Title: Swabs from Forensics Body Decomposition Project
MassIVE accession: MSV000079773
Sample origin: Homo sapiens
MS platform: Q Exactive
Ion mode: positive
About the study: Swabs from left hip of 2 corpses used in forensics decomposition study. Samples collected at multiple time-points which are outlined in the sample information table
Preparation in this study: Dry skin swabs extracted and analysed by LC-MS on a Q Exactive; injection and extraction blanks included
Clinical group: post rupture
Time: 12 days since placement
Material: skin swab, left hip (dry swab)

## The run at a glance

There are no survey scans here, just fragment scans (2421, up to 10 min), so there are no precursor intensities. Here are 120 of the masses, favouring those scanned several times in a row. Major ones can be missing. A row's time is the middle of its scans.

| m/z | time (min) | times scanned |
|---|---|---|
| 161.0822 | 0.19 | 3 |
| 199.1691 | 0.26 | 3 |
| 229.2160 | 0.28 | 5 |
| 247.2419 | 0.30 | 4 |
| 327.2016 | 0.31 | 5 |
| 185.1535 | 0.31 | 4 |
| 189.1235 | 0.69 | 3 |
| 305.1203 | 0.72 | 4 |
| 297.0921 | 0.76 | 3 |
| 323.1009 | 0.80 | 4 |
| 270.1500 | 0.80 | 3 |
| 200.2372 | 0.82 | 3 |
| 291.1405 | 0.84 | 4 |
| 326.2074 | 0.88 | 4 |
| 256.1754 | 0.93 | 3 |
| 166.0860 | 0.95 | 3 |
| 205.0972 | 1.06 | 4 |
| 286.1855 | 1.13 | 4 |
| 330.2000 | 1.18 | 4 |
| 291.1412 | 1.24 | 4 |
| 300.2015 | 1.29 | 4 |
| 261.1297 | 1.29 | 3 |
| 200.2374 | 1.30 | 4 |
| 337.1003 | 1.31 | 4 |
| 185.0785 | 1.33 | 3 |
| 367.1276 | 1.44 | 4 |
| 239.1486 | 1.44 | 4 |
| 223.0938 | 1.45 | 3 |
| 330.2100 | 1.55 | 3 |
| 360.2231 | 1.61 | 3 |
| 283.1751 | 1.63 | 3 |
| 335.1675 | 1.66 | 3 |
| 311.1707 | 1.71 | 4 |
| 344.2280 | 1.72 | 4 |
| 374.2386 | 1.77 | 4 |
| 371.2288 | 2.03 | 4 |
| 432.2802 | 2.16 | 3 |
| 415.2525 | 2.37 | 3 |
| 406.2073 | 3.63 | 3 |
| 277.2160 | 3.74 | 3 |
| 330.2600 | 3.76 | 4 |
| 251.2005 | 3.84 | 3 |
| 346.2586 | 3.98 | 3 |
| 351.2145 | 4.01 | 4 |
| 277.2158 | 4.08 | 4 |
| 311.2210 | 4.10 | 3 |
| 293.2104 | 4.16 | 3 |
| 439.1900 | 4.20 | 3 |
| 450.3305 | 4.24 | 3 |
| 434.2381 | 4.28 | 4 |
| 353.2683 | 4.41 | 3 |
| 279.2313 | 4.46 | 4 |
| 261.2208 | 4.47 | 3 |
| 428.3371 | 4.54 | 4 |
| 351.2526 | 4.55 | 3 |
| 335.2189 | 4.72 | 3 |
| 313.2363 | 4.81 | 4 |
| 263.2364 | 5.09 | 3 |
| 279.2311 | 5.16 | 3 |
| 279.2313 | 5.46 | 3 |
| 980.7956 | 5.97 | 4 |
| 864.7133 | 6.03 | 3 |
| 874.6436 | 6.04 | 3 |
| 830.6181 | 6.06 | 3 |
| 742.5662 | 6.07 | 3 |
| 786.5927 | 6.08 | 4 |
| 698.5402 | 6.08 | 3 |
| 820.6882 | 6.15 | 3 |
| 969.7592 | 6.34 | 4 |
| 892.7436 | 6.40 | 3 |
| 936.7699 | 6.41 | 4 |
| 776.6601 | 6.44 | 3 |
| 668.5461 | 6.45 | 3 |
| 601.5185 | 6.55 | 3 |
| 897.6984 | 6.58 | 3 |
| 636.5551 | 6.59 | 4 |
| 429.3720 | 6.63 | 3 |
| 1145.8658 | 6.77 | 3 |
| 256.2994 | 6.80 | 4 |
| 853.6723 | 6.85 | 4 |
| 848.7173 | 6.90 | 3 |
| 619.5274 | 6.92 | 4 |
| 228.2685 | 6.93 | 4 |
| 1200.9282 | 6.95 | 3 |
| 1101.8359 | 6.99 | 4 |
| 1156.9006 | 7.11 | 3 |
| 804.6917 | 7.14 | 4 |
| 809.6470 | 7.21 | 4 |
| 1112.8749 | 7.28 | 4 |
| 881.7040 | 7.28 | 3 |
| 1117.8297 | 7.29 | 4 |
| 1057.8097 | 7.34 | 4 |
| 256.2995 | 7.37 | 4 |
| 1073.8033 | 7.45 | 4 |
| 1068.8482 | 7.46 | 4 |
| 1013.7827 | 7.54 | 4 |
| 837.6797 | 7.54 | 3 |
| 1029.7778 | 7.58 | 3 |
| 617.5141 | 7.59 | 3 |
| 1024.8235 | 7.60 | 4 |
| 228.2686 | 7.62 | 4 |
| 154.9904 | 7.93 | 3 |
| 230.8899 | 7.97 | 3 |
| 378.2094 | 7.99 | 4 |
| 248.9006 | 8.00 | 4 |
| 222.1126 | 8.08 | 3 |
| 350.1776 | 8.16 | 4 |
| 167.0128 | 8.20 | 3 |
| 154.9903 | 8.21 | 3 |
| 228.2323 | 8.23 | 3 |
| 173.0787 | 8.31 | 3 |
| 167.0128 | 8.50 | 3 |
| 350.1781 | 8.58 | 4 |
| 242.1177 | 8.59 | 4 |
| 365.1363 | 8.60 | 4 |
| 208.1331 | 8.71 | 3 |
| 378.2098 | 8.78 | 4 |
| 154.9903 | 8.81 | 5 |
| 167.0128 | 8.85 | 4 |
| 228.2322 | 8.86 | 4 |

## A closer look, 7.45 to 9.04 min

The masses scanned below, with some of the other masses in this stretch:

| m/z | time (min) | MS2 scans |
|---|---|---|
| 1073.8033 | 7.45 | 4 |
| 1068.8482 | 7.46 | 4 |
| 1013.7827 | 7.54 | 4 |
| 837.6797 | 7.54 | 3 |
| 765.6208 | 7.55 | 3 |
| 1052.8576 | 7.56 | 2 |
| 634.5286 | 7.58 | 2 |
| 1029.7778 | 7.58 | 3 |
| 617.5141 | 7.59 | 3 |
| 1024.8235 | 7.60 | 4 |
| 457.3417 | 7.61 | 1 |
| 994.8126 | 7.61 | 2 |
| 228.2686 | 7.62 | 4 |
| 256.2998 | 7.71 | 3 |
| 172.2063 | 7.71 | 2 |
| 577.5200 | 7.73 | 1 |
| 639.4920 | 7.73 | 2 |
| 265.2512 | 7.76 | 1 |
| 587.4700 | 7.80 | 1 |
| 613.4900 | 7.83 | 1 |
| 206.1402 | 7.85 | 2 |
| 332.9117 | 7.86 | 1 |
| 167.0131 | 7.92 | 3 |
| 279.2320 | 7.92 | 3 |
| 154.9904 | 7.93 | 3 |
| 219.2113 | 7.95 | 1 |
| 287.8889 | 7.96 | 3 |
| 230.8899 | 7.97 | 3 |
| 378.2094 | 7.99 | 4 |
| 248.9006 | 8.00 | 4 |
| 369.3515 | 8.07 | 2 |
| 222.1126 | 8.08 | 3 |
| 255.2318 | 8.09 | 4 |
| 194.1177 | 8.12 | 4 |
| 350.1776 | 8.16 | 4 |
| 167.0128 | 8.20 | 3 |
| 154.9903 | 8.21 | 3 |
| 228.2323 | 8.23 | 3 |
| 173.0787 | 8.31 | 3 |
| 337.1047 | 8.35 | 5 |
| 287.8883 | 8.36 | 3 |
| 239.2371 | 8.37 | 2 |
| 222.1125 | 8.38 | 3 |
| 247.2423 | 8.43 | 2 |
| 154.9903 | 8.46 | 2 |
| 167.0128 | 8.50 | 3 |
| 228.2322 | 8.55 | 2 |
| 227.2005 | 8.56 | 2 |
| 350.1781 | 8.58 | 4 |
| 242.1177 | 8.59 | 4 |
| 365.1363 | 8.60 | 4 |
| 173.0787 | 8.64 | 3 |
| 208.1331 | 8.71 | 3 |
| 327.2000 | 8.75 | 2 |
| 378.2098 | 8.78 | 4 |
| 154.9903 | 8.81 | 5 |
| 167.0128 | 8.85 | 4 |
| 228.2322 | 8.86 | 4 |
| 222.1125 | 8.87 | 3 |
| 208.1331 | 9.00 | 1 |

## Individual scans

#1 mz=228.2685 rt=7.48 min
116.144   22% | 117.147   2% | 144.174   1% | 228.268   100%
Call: Ion formula C15H34N+; adduct and structure open. Estimated probability 1.00.

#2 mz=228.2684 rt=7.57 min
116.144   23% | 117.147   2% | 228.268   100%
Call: Ion formula C15H34N+; adduct and structure open. Estimated probability 1.00.

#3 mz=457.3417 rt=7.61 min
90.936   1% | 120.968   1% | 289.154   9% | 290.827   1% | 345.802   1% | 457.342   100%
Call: Best ion formula, uncertain: C24H51NaO4P+. A better scan would help confirm this. Estimated probability 0.69.
Structure candidates for C24H51O4P [M+Na]+, most likely first:
  0.14 didodecyl hydrogen phosphate, CCCCCCCCCCCCOP(=O)(O)OCCCCCCCCCCCC
  0.04 Tris(2-ethylhexyl)phosphate, CCCCC(CC)COP(=O)(OCC(CC)CCCC)OCC(CC)CCCC
  0.82 something else

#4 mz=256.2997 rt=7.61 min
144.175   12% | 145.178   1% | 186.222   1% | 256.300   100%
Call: Ion formula C17H38N+; adduct and structure open. Estimated probability 1.00.

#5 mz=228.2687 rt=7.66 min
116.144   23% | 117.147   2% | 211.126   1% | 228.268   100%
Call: Ion formula C15H34N+; adduct and structure open. Estimated probability 1.00. Class: Organonitrogen compounds.

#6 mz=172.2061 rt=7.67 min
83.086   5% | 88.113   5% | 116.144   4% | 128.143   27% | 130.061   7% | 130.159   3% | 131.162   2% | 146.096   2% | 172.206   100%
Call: Ion C11H26N+, likely [M+H]+ of C11H25N; structure open. Estimated probability 0.92. Class: Organonitrogen compounds.

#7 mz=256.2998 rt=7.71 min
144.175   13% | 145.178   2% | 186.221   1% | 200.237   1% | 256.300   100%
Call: Ion formula C17H38N+; adduct and structure open. Estimated probability 1.00.

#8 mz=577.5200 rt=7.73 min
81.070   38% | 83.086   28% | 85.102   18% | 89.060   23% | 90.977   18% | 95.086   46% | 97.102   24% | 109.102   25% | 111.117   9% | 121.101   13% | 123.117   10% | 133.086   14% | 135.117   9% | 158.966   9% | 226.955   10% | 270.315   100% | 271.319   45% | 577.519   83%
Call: Best ion formula, uncertain: C37H69O4+. This spectrum alone may not be enough to confirm it. Estimated probability 0.56.

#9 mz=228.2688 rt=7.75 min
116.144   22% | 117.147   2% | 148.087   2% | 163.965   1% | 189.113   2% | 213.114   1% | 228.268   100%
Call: Ion formula C15H34N+; adduct and structure open. Estimated probability 1.00. Class: Organonitrogen compounds.

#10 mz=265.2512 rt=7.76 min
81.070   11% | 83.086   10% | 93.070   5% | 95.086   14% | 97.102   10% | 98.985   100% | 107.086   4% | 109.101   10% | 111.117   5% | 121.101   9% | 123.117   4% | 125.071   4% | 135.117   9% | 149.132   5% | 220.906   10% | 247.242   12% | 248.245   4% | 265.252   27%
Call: Ion formula C18H33O+; adduct and structure open. Much of the strong signal is not assigned to this ion.

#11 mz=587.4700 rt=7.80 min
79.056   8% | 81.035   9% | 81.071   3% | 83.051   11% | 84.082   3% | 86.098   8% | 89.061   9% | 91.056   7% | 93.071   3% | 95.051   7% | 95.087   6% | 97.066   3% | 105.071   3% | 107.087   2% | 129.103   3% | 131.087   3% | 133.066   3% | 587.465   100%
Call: Fragments with one fitting formula: 129.103 C6H13N2O+, 97.066 C6H9O+.

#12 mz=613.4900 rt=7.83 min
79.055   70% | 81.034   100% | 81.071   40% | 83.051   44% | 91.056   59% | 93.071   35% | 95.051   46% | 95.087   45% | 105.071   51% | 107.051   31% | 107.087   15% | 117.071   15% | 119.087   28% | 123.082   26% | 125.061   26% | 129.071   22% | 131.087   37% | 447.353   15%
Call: Fragments with one fitting formula: 129.071 C10H9+, 81.034 C5H5O+, 79.055 C6H7+.

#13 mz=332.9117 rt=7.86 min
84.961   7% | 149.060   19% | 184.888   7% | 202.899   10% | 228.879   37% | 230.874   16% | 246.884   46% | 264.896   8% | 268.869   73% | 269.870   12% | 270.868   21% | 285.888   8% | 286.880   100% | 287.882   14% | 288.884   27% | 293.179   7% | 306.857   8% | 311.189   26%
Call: Likely inorganic or metal-containing ion. Estimated probability 0.80.

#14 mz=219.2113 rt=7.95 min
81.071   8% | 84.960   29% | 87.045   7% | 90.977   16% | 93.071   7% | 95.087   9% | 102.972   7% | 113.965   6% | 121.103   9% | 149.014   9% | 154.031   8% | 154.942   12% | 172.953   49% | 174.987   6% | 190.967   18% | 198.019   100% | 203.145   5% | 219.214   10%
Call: Best ion formula, uncertain: C16H27+. This spectrum alone may not be enough to confirm it. Much of the strong signal is not assigned to this ion.

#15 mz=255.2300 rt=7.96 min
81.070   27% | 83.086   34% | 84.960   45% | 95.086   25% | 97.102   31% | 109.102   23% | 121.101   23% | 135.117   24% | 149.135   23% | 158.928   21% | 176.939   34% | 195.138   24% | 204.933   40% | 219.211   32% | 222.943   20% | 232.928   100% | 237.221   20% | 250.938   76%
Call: Ion formula C16H31O2+; adduct and structure open. Much of the strong signal is not assigned to this ion.

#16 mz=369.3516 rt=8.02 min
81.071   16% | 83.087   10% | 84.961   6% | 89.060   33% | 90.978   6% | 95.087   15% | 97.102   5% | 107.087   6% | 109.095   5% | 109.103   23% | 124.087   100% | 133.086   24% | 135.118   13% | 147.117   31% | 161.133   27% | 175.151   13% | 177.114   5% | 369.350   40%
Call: Fragments with one fitting formula: 161.133 C12H17+, 147.117 C11H15+, 124.087 C6H10N3+, 89.060 C4H9O2+.

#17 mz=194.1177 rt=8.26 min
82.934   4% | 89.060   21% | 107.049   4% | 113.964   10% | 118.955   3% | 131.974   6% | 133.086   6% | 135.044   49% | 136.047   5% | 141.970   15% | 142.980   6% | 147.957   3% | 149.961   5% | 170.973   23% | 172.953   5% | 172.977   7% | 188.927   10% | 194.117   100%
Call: Ion formula C11H16NO2+; adduct and structure open.

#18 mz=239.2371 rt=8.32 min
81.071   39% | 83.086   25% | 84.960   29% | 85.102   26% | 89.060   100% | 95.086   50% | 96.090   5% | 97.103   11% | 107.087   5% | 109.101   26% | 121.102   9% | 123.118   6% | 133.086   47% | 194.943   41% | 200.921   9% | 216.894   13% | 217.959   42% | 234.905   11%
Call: Best ion formula, uncertain: C16H31O+. This ion alone may not settle the call. Much of the strong signal is not assigned to this ion.

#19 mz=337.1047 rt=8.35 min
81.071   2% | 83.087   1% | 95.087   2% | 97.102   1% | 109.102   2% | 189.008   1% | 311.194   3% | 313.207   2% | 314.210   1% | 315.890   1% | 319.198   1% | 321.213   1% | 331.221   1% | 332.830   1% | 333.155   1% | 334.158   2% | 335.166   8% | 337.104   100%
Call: Best ion formula, uncertain: C18H18NaO5+. This spectrum alone may not be enough to confirm it.

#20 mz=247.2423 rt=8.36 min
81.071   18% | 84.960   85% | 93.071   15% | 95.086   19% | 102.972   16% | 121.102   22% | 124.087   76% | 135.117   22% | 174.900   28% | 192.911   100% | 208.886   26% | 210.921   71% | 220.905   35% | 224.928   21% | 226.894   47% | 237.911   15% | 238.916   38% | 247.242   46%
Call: Best ion formula, uncertain: C18H31+. This ion alone may not settle the call. Much of the strong signal is not assigned to this ion.

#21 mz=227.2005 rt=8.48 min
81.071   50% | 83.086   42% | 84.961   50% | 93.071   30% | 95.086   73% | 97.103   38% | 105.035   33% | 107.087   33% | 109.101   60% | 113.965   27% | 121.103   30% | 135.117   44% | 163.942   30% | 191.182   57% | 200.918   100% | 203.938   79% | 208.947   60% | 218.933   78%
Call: Ion C14H27O2+, likely [M+H]+ of C14H26O2; structure open.

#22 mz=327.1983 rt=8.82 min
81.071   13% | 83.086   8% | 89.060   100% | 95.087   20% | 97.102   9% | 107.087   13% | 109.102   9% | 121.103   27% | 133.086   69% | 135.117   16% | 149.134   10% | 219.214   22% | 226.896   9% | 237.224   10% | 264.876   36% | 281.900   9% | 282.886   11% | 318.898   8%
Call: Ion C18H31O3S+, likely [M+H]+ of C18H30O3S; structure open. Estimated probability 0.76.
Structure candidates for C18H30O3S [M+H]+, most likely first:
  0.09 Dodecylbenzenesulfonic acid, CCCCCCCCCCCCc1ccc(S(=O)(=O)O)cc1
  0.06 2-dodecylbenzenesulfonic acid, CCCCCCCCCCCCc1ccccc1S(=O)(=O)O
  0.85 something else

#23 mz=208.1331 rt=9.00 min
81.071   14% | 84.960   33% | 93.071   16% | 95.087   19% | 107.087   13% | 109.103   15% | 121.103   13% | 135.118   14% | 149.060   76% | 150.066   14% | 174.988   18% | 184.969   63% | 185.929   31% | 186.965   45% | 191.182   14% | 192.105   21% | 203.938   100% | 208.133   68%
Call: Best ion formula, uncertain: C12H18NO2+. Much of the strong signal is not assigned to this ion.

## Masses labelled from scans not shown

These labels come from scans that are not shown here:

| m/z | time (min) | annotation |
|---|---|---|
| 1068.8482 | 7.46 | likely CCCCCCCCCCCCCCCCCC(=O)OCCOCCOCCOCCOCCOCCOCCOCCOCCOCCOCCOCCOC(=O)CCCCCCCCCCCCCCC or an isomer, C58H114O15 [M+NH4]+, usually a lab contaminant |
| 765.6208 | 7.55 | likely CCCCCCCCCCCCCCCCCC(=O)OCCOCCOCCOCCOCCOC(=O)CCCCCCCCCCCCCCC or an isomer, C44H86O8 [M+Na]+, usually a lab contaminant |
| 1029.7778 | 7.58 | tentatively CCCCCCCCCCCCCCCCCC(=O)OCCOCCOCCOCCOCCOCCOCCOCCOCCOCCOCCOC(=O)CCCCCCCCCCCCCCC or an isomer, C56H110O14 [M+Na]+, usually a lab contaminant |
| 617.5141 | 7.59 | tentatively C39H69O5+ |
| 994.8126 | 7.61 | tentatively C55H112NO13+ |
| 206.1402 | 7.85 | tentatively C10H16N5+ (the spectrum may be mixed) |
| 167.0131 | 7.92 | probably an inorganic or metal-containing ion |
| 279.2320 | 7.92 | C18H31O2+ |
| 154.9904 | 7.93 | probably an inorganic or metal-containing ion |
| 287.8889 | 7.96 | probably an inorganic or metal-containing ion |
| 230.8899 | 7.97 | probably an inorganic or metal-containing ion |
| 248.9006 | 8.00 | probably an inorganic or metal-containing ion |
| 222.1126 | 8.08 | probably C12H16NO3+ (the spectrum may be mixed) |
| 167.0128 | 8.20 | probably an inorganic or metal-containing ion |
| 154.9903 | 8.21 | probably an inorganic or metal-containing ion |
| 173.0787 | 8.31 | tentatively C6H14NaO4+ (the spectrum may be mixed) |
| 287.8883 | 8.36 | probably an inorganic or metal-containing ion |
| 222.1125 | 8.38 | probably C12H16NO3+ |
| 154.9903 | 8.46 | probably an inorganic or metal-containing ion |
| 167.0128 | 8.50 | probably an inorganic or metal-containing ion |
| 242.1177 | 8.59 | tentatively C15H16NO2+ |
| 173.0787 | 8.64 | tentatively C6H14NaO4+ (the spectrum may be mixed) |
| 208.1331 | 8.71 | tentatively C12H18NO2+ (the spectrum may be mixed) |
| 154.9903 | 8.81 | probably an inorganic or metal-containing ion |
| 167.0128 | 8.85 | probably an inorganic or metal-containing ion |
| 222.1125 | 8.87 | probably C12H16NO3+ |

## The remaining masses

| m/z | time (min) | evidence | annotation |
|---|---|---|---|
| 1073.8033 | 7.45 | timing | probably [M+Na]+ of the molecule that gives 1068.8482 (C58H114O15), usually a lab contaminant |
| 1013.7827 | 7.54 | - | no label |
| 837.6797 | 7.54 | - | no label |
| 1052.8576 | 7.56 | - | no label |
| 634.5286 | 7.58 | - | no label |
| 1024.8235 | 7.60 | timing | probably [M+NH4]+ of the molecule that gives 1029.7778 (C56H110O14), usually a lab contaminant |
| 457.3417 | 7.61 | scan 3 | tentatively C24H51NaO4P+ |
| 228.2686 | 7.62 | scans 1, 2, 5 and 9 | C15H34N+ |
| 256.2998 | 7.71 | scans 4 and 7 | C17H38N+ |
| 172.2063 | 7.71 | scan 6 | probably C11H25N [M+H]+ |
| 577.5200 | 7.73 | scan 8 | tentatively C37H69O4+ |
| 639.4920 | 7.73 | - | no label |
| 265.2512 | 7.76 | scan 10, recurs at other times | probably C18H33O+ (the spectrum may be mixed) (perhaps background, or a peak's tail) |
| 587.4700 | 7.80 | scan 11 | no label |
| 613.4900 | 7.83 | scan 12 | no label |
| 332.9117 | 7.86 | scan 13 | probably an inorganic or metal-containing ion |
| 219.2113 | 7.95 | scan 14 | tentatively C16H27+ (the spectrum may be mixed) |
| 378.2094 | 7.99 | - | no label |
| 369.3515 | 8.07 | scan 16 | no label |
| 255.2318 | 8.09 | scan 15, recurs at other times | probably C16H31O2+ (the spectrum may be mixed) (perhaps background, or a peak's tail) |
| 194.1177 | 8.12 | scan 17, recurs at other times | probably C11H16NO2+ (perhaps background, or a peak's tail) |
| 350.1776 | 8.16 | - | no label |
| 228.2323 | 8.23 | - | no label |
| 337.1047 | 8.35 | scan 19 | tentatively C18H18NaO5+ |
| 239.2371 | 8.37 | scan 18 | tentatively C16H31O+ (the spectrum may be mixed) |
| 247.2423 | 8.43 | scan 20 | tentatively C18H31+ (the spectrum may be mixed) |
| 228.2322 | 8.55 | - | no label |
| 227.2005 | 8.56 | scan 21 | probably C14H26O2 [M+H]+ |
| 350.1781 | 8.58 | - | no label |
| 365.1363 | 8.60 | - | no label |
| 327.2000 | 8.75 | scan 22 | probably C18H30O3S [M+H]+ |
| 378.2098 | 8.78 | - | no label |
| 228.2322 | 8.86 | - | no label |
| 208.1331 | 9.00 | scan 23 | tentatively C12H18NO2+ (the spectrum may be mixed) |

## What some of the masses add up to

- At 7.46 min, 2 masses probably come from one molecule, likely CCCCCCCCCCCCCCCCCC(=O)OCCOCCOCCOCCOCCOCCOCCOCCOCCOCCOCCOCCOC(=O)CCCCCCCCCCCCCCC or an isomer (C58H114O15), usually a lab contaminant: 1068.8482 [M+NH4]+ and 1073.8033 [M+Na]+.
- At 7.58 min, 2 masses probably come from one molecule, tentatively CCCCCCCCCCCCCCCCCC(=O)OCCOCCOCCOCCOCCOCCOCCOCCOCCOCCOCCOC(=O)CCCCCCCCCCCCCCC or an isomer (C56H110O14), usually a lab contaminant: 1029.7778 [M+Na]+ and 1024.8235 [M+NH4]+.